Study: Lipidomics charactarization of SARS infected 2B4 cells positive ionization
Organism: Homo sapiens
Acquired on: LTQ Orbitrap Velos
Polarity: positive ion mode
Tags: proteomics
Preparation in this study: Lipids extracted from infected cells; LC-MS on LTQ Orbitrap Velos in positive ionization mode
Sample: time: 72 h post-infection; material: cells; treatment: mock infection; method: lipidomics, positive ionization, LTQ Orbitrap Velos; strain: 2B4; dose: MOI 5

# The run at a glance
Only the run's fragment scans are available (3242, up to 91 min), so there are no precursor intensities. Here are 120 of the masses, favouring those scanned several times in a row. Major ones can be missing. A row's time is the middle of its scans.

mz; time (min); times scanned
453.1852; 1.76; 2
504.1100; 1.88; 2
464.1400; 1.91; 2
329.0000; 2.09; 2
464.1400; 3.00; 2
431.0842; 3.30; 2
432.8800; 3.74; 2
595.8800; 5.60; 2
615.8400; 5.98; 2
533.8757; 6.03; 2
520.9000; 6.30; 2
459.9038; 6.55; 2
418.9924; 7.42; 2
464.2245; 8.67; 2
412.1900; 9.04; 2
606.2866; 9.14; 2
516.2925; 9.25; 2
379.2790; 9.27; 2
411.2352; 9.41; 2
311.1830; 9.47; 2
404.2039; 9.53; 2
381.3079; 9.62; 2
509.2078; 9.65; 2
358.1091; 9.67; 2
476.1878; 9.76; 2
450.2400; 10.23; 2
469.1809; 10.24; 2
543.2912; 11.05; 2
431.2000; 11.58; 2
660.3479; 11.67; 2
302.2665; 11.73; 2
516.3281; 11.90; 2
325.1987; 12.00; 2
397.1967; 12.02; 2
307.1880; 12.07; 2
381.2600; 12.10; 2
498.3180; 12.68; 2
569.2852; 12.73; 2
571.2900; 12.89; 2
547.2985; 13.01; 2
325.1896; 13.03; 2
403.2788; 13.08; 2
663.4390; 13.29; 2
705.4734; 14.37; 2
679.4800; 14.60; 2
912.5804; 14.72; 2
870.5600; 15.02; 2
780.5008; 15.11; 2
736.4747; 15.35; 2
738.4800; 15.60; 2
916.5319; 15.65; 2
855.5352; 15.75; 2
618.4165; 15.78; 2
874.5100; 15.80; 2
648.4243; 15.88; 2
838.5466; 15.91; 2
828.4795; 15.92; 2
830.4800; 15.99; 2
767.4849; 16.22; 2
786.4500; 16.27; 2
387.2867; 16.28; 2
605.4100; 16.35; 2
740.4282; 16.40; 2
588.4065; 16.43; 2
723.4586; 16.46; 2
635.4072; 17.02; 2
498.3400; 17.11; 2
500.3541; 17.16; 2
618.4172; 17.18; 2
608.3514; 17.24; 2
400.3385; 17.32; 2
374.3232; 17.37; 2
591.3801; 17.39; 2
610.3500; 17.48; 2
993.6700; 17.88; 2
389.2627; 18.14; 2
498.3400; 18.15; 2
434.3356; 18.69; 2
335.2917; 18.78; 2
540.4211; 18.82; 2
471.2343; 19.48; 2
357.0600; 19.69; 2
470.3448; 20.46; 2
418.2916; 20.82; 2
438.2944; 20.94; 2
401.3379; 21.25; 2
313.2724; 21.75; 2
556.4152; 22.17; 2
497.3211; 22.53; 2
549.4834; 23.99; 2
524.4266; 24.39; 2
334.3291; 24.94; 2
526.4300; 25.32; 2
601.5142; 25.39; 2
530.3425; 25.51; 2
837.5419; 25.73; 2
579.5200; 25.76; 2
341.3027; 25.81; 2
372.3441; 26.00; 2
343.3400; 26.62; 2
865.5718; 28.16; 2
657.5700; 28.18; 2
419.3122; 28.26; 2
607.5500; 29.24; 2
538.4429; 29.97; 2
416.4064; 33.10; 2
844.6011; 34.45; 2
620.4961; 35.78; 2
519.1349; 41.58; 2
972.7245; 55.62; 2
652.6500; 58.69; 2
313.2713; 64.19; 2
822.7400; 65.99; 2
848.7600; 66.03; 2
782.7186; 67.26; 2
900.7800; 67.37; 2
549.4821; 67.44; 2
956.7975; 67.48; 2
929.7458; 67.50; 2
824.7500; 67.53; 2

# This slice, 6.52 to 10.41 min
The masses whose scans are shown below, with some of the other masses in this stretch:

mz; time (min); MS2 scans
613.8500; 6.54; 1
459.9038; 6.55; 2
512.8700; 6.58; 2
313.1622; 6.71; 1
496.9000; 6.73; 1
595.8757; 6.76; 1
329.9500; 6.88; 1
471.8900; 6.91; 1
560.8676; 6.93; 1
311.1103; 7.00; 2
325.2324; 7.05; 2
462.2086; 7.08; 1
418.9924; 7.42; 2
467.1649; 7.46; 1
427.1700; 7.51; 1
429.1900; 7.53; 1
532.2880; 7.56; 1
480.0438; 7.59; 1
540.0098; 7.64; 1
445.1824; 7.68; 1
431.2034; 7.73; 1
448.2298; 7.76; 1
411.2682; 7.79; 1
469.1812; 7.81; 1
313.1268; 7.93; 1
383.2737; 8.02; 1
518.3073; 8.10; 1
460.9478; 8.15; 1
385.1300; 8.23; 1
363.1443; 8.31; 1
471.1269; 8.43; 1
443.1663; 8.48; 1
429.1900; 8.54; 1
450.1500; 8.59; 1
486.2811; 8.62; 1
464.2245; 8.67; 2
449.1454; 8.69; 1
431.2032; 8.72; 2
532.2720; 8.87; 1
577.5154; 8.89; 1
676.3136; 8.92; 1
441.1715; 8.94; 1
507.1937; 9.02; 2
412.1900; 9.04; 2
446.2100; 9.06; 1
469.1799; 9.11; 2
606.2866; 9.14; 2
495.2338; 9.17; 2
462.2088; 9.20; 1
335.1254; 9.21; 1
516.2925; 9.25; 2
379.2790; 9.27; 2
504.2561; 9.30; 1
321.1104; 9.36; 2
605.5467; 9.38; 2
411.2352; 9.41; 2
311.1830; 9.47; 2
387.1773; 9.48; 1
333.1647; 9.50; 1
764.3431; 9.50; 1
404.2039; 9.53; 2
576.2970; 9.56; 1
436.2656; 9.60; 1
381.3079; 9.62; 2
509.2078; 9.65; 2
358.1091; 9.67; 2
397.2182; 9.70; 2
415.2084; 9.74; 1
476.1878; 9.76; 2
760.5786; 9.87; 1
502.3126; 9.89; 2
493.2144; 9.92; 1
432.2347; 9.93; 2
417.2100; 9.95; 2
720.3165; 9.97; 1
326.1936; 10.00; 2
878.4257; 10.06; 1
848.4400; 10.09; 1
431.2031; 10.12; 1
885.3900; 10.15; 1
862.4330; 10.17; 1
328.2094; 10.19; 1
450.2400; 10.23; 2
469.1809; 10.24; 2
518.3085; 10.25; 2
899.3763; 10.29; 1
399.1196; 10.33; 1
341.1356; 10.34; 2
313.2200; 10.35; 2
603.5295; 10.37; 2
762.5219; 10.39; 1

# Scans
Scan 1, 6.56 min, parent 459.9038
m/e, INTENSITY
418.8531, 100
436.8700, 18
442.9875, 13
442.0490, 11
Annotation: Reads as inorganic or metal-containing ion.

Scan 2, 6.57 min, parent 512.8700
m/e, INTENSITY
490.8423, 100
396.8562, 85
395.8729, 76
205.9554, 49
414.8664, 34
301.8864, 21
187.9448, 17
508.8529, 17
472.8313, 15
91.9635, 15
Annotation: Reads as inorganic or metal-containing ion.

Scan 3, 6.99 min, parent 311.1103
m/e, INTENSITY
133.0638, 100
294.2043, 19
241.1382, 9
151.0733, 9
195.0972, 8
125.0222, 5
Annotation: Tentative composition C16H15N4O3+. This scan alone may not settle the call.
Peaks: 133.0638: C9H9O+; 125.0222: C6H5O3+

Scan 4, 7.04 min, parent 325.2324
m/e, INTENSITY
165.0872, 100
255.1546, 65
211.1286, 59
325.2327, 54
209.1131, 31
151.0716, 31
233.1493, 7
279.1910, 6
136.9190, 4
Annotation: No annotation.

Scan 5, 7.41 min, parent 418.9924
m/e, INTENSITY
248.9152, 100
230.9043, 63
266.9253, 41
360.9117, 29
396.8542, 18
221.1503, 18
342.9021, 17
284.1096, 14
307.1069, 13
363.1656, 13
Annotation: Reads as inorganic or metal-containing ion.

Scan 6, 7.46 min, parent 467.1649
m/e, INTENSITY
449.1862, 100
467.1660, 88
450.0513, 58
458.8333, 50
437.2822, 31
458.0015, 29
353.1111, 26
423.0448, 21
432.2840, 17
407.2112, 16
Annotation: Tentative composition C24H28NaO8+. This scan alone may not settle the call. Much of the strong signal is not assigned to this ion.

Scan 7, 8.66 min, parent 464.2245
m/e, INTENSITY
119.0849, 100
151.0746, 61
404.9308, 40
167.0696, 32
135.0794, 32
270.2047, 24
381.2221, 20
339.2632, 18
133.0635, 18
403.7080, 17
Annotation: Tentative composition C24H34NO8+.
Peaks: 381.2221: C21H33O6+ (C3HNO2 lost); 270.2047: C15H28NO3+; 167.0696: C9H11O3+; 151.0746: C9H11O2+; 135.0794: C9H11O+; 133.0635: C9H9O+; 119.0849: C9H11+

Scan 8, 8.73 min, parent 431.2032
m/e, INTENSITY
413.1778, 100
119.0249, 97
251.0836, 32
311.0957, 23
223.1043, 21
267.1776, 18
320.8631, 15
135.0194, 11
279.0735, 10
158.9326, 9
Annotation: Tentative composition C24H31O7+. This scan alone may not settle the call. Much of the strong signal is not assigned to this ion.

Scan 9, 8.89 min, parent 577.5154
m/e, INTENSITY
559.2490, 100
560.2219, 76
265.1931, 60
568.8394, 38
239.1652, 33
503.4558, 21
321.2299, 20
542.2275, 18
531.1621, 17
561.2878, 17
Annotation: Tentative composition C37H69O4+. This scan alone may not settle the call.

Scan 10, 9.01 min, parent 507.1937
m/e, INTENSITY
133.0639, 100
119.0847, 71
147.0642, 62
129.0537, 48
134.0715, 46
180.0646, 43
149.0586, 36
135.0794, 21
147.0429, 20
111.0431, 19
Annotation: Low-mass fragments fit 119.0847 C9H11+. Ranked ion formulas (unconfirmed): C24H31N2O10+ 0.11.

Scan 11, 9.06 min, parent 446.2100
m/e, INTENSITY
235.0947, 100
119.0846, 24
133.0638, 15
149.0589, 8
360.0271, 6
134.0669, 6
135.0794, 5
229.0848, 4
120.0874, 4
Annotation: Likely formula C24H28O7 ([M+NH4]+, ion C24H32NO7+).
Peaks: 235.0947: C13H15O4+; 229.0848: C14H13O3+; 149.0589: C9H9O2+; 135.0794: C9H11O+; 133.0638: C9H9O+; 119.0846: C9H11+

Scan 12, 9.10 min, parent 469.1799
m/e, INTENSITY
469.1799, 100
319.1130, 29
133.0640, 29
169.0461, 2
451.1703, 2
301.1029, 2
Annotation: Tentative composition C24H30NaO8+.
Peaks: 469.1799: C24H30NaO8+ (precursor); 451.1703: C24H28NaO7+ (H2O lost); 319.1130: C15H20NaO6+; 301.1029: C15H18NaO5+; 169.0461: C6H10NaO4+; 133.0640: C9H9O+

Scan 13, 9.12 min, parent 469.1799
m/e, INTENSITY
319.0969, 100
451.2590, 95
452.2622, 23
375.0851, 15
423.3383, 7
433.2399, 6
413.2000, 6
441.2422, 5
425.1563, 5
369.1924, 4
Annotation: Tentative composition C24H30NaO8+. This scan alone may not settle the call.

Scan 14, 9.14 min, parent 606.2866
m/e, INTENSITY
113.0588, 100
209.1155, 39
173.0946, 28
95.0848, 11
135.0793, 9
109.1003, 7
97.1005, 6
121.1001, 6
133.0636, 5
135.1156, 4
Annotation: Likely formula C31H40O11 ([M+NH4]+, ion C31H44NO11+). Likely class: Benzene and substituted derivatives.
Peaks: 209.1155: C12H17O3+; 173.0946: C12H13O+; 135.1156: C10H15+; 135.0793: C9H11O+; 133.0636: C9H9O+; 121.1001: C9H13+; 113.0588: C6H9O2+; 109.1003: C8H13+; 97.1005: C7H13+; 95.0848: C7H11+

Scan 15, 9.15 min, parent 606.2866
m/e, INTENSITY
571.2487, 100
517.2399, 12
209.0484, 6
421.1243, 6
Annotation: Likely formula C31H40O11 ([M+NH4]+, ion C31H44NO11+). This scan alone may not settle the call.
Peaks: 571.2487: C31H39O10+ (H2O + NH3 lost); 517.2399: C28H37O9+ (C3H7NO2 lost)

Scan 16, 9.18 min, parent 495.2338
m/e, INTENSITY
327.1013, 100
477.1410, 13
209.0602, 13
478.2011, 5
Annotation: Composition C29H35O7+; not identified further. This scan alone may not settle the call. Much of the strong signal is not assigned to this ion.

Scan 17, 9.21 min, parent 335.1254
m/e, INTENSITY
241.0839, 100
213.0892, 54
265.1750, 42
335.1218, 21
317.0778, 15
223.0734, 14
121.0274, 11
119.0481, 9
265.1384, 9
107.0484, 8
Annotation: Tentative composition C21H19O4+.
Peaks: 335.1218: C21H19O4+ (precursor); 241.0839: C15H13O3+ (C6H6O lost); 223.0734: C15H11O2+; 213.0892: C14H13O2+; 121.0274: C7H5O2+; 119.0481: C8H7O+; 107.0484: C7H7O+

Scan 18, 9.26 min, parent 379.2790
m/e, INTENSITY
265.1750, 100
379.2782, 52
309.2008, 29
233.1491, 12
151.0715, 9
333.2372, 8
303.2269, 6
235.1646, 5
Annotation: Ranked ion formulas (unconfirmed): C21H40NaO4+ 0.18.

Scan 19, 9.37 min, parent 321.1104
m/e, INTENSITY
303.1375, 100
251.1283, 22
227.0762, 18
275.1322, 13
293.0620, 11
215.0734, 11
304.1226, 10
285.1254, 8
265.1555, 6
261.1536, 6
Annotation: Composition C20H17O4+; not identified further. This scan alone may not settle the call. Much of the strong signal is not assigned to this ion.

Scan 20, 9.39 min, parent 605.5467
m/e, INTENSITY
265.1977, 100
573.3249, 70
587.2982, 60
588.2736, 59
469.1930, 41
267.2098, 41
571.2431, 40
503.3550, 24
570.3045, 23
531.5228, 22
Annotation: Composition C39H73O4+; not identified further. This scan alone may not settle the call.

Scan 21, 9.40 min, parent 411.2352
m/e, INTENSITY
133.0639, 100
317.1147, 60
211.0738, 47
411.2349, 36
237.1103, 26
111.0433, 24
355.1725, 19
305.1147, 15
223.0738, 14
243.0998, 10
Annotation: Precursor loses C4H8 to 355.1725. Ranked ion formulas (unconfirmed): C23H31N4O3+ 0.10.

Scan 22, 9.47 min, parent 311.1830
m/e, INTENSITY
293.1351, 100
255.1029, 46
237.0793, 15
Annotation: Tentative composition C17H27O5+. This scan alone may not settle the call. Much of the strong signal is not assigned to this ion.

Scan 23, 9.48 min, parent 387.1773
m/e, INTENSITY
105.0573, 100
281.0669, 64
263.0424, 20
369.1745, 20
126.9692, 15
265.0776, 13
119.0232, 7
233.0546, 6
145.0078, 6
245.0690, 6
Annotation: Tentative composition C22H27O6+. This scan alone may not settle the call. Much of the strong signal is not assigned to this ion.

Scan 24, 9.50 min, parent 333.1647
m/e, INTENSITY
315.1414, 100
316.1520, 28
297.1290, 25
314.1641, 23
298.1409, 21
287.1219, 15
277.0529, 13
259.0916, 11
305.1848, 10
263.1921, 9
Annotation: Tentative composition C17H26NaO5+. This scan alone may not settle the call. Much of the strong signal is not assigned to this ion.

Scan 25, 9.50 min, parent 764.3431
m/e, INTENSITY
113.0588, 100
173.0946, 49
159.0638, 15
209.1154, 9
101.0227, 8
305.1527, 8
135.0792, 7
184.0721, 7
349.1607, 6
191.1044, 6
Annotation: Likely formula C38H50O15 ([M+NH4]+, ion C38H54NO15+).
Peaks: 349.1607: C19H25O6+; 305.1527: C21H21O2+; 209.1154: C12H17O3+; 191.1044: C12H15O2+; 173.0946: C12H13O+; 159.0638: C7H11O4+; 135.0792: C9H11O+; 113.0588: C6H9O2+; 101.0227: C4H5O3+

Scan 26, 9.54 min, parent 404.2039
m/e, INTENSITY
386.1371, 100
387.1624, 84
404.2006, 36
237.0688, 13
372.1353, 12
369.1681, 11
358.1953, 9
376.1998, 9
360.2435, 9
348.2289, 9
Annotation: Tentative composition C22H30NO6+. This scan alone may not settle the call. Much of the strong signal is not assigned to this ion.

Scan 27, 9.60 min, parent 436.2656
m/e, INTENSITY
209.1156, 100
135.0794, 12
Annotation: [M+NH4]+ of C24H34O6, probably CC(C)OCC(O)COc1ccc(C(C)(C)c2ccc(OCC(O)CO)cc2)cc1. Likely class: Benzene and substituted derivatives.
Peaks: 209.1156: C12H17O3+; 135.0794: C9H11O+
Structure candidates for C24H34O6 [M+NH4]+, most likely first: CC(C)OCC(O)COc1ccc(C(C)(C)c2ccc(OCC(O)CO)cc2)cc1: 0.78; something else: 0.22

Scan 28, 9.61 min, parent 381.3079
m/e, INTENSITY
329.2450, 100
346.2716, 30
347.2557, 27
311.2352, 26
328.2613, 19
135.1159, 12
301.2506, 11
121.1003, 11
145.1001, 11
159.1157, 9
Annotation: Precursor loses H2O + NH3 to 346.2716. Low-mass fragments fit 159.1157 C12H15+, 145.1001 C11H13+, 135.1159 C10H15+, 121.1003 C9H13+. Ranked ion formulas (unconfirmed): C22H41N2O3+ 0.16.

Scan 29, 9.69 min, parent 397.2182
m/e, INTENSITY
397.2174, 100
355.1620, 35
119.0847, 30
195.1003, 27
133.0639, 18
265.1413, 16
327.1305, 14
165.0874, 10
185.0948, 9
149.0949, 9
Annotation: Low-mass fragments fit 119.0847 C9H11+.

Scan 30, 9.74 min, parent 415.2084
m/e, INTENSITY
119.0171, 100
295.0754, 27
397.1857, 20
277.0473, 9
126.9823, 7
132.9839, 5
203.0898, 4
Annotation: Tentative composition C24H31O6+. This scan alone may not settle the call. Much of the strong signal is not assigned to this ion.

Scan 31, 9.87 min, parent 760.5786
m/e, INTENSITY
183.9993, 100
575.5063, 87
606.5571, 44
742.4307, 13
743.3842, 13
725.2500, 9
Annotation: Composition C42H83NO8P+; not identified further. This scan alone may not settle the call.
Peaks: 606.5571: C35H77NO4P+; 183.9993: C3H7NO6P+

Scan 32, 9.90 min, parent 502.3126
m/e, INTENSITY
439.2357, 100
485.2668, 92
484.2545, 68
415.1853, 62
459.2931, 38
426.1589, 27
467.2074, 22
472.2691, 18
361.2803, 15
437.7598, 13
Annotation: Tentative composition C29H44NO6+. This scan alone may not settle the call. Much of the strong signal is not assigned to this ion.

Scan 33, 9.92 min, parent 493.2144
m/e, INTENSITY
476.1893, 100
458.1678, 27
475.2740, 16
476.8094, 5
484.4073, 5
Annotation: Tentative composition C24H33N2O9+.
Peaks: 476.1893: C24H30NO9+ (NH3 lost)

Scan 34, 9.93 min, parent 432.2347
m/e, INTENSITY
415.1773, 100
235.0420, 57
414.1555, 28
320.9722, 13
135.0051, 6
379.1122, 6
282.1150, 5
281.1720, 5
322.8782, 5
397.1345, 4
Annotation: Tentative composition C24H34NO6+. This scan alone may not settle the call. Much of the strong signal is not assigned to this ion.

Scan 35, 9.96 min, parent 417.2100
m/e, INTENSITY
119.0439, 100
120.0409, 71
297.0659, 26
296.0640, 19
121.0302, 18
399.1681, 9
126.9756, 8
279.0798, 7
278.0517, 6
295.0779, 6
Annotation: Ranked ion formulas (unconfirmed): C21H29N4O5+ 0.23.

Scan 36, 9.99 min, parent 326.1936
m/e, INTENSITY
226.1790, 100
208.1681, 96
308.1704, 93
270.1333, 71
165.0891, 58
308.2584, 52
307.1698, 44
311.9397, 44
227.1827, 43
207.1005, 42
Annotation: Composition C17H28NO5+; not identified further. This scan alone may not settle the call.

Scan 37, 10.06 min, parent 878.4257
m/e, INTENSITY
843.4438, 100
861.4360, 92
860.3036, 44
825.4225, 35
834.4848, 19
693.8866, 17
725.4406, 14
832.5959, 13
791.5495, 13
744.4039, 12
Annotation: Tentative composition C48H64NO14+. This ion alone may not settle the call.

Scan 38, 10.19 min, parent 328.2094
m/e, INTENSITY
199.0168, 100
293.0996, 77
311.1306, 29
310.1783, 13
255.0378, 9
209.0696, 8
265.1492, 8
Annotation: Tentative composition C17H30NO5+. This scan alone may not settle the call. Much of the strong signal is not assigned to this ion.

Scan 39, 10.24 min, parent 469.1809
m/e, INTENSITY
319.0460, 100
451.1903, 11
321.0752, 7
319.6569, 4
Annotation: Tentative composition C25H24F3N4O2+. This scan alone may not settle the call.

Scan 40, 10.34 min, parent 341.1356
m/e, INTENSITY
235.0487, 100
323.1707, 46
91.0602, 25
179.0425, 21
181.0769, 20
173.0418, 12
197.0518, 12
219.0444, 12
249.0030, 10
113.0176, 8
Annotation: Composition C20H21O5+; not identified further. This scan alone may not settle the call. Much of the strong signal is not assigned to this ion.

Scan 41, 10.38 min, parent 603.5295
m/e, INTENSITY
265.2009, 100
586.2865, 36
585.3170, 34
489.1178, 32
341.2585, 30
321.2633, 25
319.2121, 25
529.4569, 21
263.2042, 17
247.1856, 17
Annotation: Tentative composition C39H71O4+. Much of the strong signal is not assigned to this ion.

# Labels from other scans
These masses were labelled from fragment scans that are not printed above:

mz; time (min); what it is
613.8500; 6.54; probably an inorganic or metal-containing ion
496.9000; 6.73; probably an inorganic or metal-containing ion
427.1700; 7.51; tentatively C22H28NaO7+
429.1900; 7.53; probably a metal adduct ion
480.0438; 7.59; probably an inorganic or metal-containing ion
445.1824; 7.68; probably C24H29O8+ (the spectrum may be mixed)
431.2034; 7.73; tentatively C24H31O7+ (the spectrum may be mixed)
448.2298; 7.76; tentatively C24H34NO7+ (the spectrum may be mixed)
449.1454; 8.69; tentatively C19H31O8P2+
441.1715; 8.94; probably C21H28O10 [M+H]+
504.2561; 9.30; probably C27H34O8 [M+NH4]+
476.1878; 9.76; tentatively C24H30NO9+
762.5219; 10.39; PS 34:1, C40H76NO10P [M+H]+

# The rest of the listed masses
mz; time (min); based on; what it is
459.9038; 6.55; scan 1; probably an inorganic or metal-containing ion
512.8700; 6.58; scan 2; probably an inorganic or metal-containing ion
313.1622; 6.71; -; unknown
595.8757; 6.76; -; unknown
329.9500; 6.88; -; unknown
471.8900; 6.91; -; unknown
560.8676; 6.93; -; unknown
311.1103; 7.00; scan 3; tentatively C16H15N4O3+
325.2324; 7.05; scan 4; unknown
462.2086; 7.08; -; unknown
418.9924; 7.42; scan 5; probably an inorganic or metal-containing ion
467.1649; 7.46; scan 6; tentatively C24H28NaO8+ (the spectrum may be mixed)
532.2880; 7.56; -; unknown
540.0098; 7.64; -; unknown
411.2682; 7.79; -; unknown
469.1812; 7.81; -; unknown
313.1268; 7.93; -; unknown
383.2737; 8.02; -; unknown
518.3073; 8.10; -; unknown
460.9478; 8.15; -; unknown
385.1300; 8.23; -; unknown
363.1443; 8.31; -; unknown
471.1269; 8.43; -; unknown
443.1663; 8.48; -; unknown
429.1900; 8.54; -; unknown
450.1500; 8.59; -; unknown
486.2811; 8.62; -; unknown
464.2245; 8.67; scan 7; tentatively C24H34NO8+
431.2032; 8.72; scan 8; tentatively C24H31O7+ (the spectrum may be mixed)
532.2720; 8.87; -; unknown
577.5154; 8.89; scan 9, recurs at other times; tentatively C37H69O4+ (perhaps background, or a peak's tail)
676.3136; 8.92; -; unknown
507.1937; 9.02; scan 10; unknown
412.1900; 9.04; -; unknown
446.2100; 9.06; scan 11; probably C24H28O7 [M+NH4]+
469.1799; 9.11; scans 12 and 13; tentatively C24H30NaO8+
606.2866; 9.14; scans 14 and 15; probably C31H40O11 [M+NH4]+
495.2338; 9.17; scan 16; probably C29H35O7+ (the spectrum may be mixed)
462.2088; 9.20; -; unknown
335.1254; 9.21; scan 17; tentatively C21H19O4+
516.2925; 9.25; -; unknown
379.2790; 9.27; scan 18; unknown
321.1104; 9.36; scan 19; probably C20H17O4+ (the spectrum may be mixed)
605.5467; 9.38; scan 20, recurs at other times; probably C39H73O4+ (perhaps background, or a peak's tail)
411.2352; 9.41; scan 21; unknown
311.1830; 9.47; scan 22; tentatively C17H27O5+ (the spectrum may be mixed)
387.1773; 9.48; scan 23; tentatively C22H27O6+ (the spectrum may be mixed)
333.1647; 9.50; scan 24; tentatively C17H26NaO5+ (the spectrum may be mixed)
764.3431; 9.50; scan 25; probably C38H50O15 [M+NH4]+
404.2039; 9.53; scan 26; tentatively C22H30NO6+ (the spectrum may be mixed)
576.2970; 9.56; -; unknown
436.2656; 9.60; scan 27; likely CC(C)OCC(O)COc1ccc(C(C)(C)c2ccc(OCC(O)CO)cc2)cc1, C24H34O6 [M+NH4]+, usually a lab contaminant
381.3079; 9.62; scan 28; unknown
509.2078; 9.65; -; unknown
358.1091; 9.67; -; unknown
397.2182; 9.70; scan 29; unknown
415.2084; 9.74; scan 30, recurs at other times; tentatively C24H31O6+ (the spectrum may be mixed) (perhaps background, or a peak's tail)
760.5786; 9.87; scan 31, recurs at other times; probably C42H83NO8P+ (perhaps background, or a peak's tail)
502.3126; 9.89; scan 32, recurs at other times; tentatively C29H44NO6+ (the spectrum may be mixed) (perhaps background, or a peak's tail)
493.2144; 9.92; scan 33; tentatively C24H33N2O9+
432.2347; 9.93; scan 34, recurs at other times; tentatively C24H34NO6+ (the spectrum may be mixed) (perhaps background, or a peak's tail)
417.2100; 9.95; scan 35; unknown
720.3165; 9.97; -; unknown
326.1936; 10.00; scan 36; probably C17H28NO5+
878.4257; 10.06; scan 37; tentatively C48H64NO14+
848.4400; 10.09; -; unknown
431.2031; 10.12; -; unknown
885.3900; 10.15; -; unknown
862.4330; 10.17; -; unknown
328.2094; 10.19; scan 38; tentatively C17H30NO5+ (the spectrum may be mixed)
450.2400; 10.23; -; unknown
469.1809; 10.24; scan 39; tentatively C25H24F3N4O2+
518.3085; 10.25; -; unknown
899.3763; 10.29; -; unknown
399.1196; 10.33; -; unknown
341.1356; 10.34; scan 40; probably C20H21O5+ (the spectrum may be mixed)
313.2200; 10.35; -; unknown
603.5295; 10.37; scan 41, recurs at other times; tentatively C39H71O4+ (the spectrum may be mixed) (perhaps background, or a peak's tail)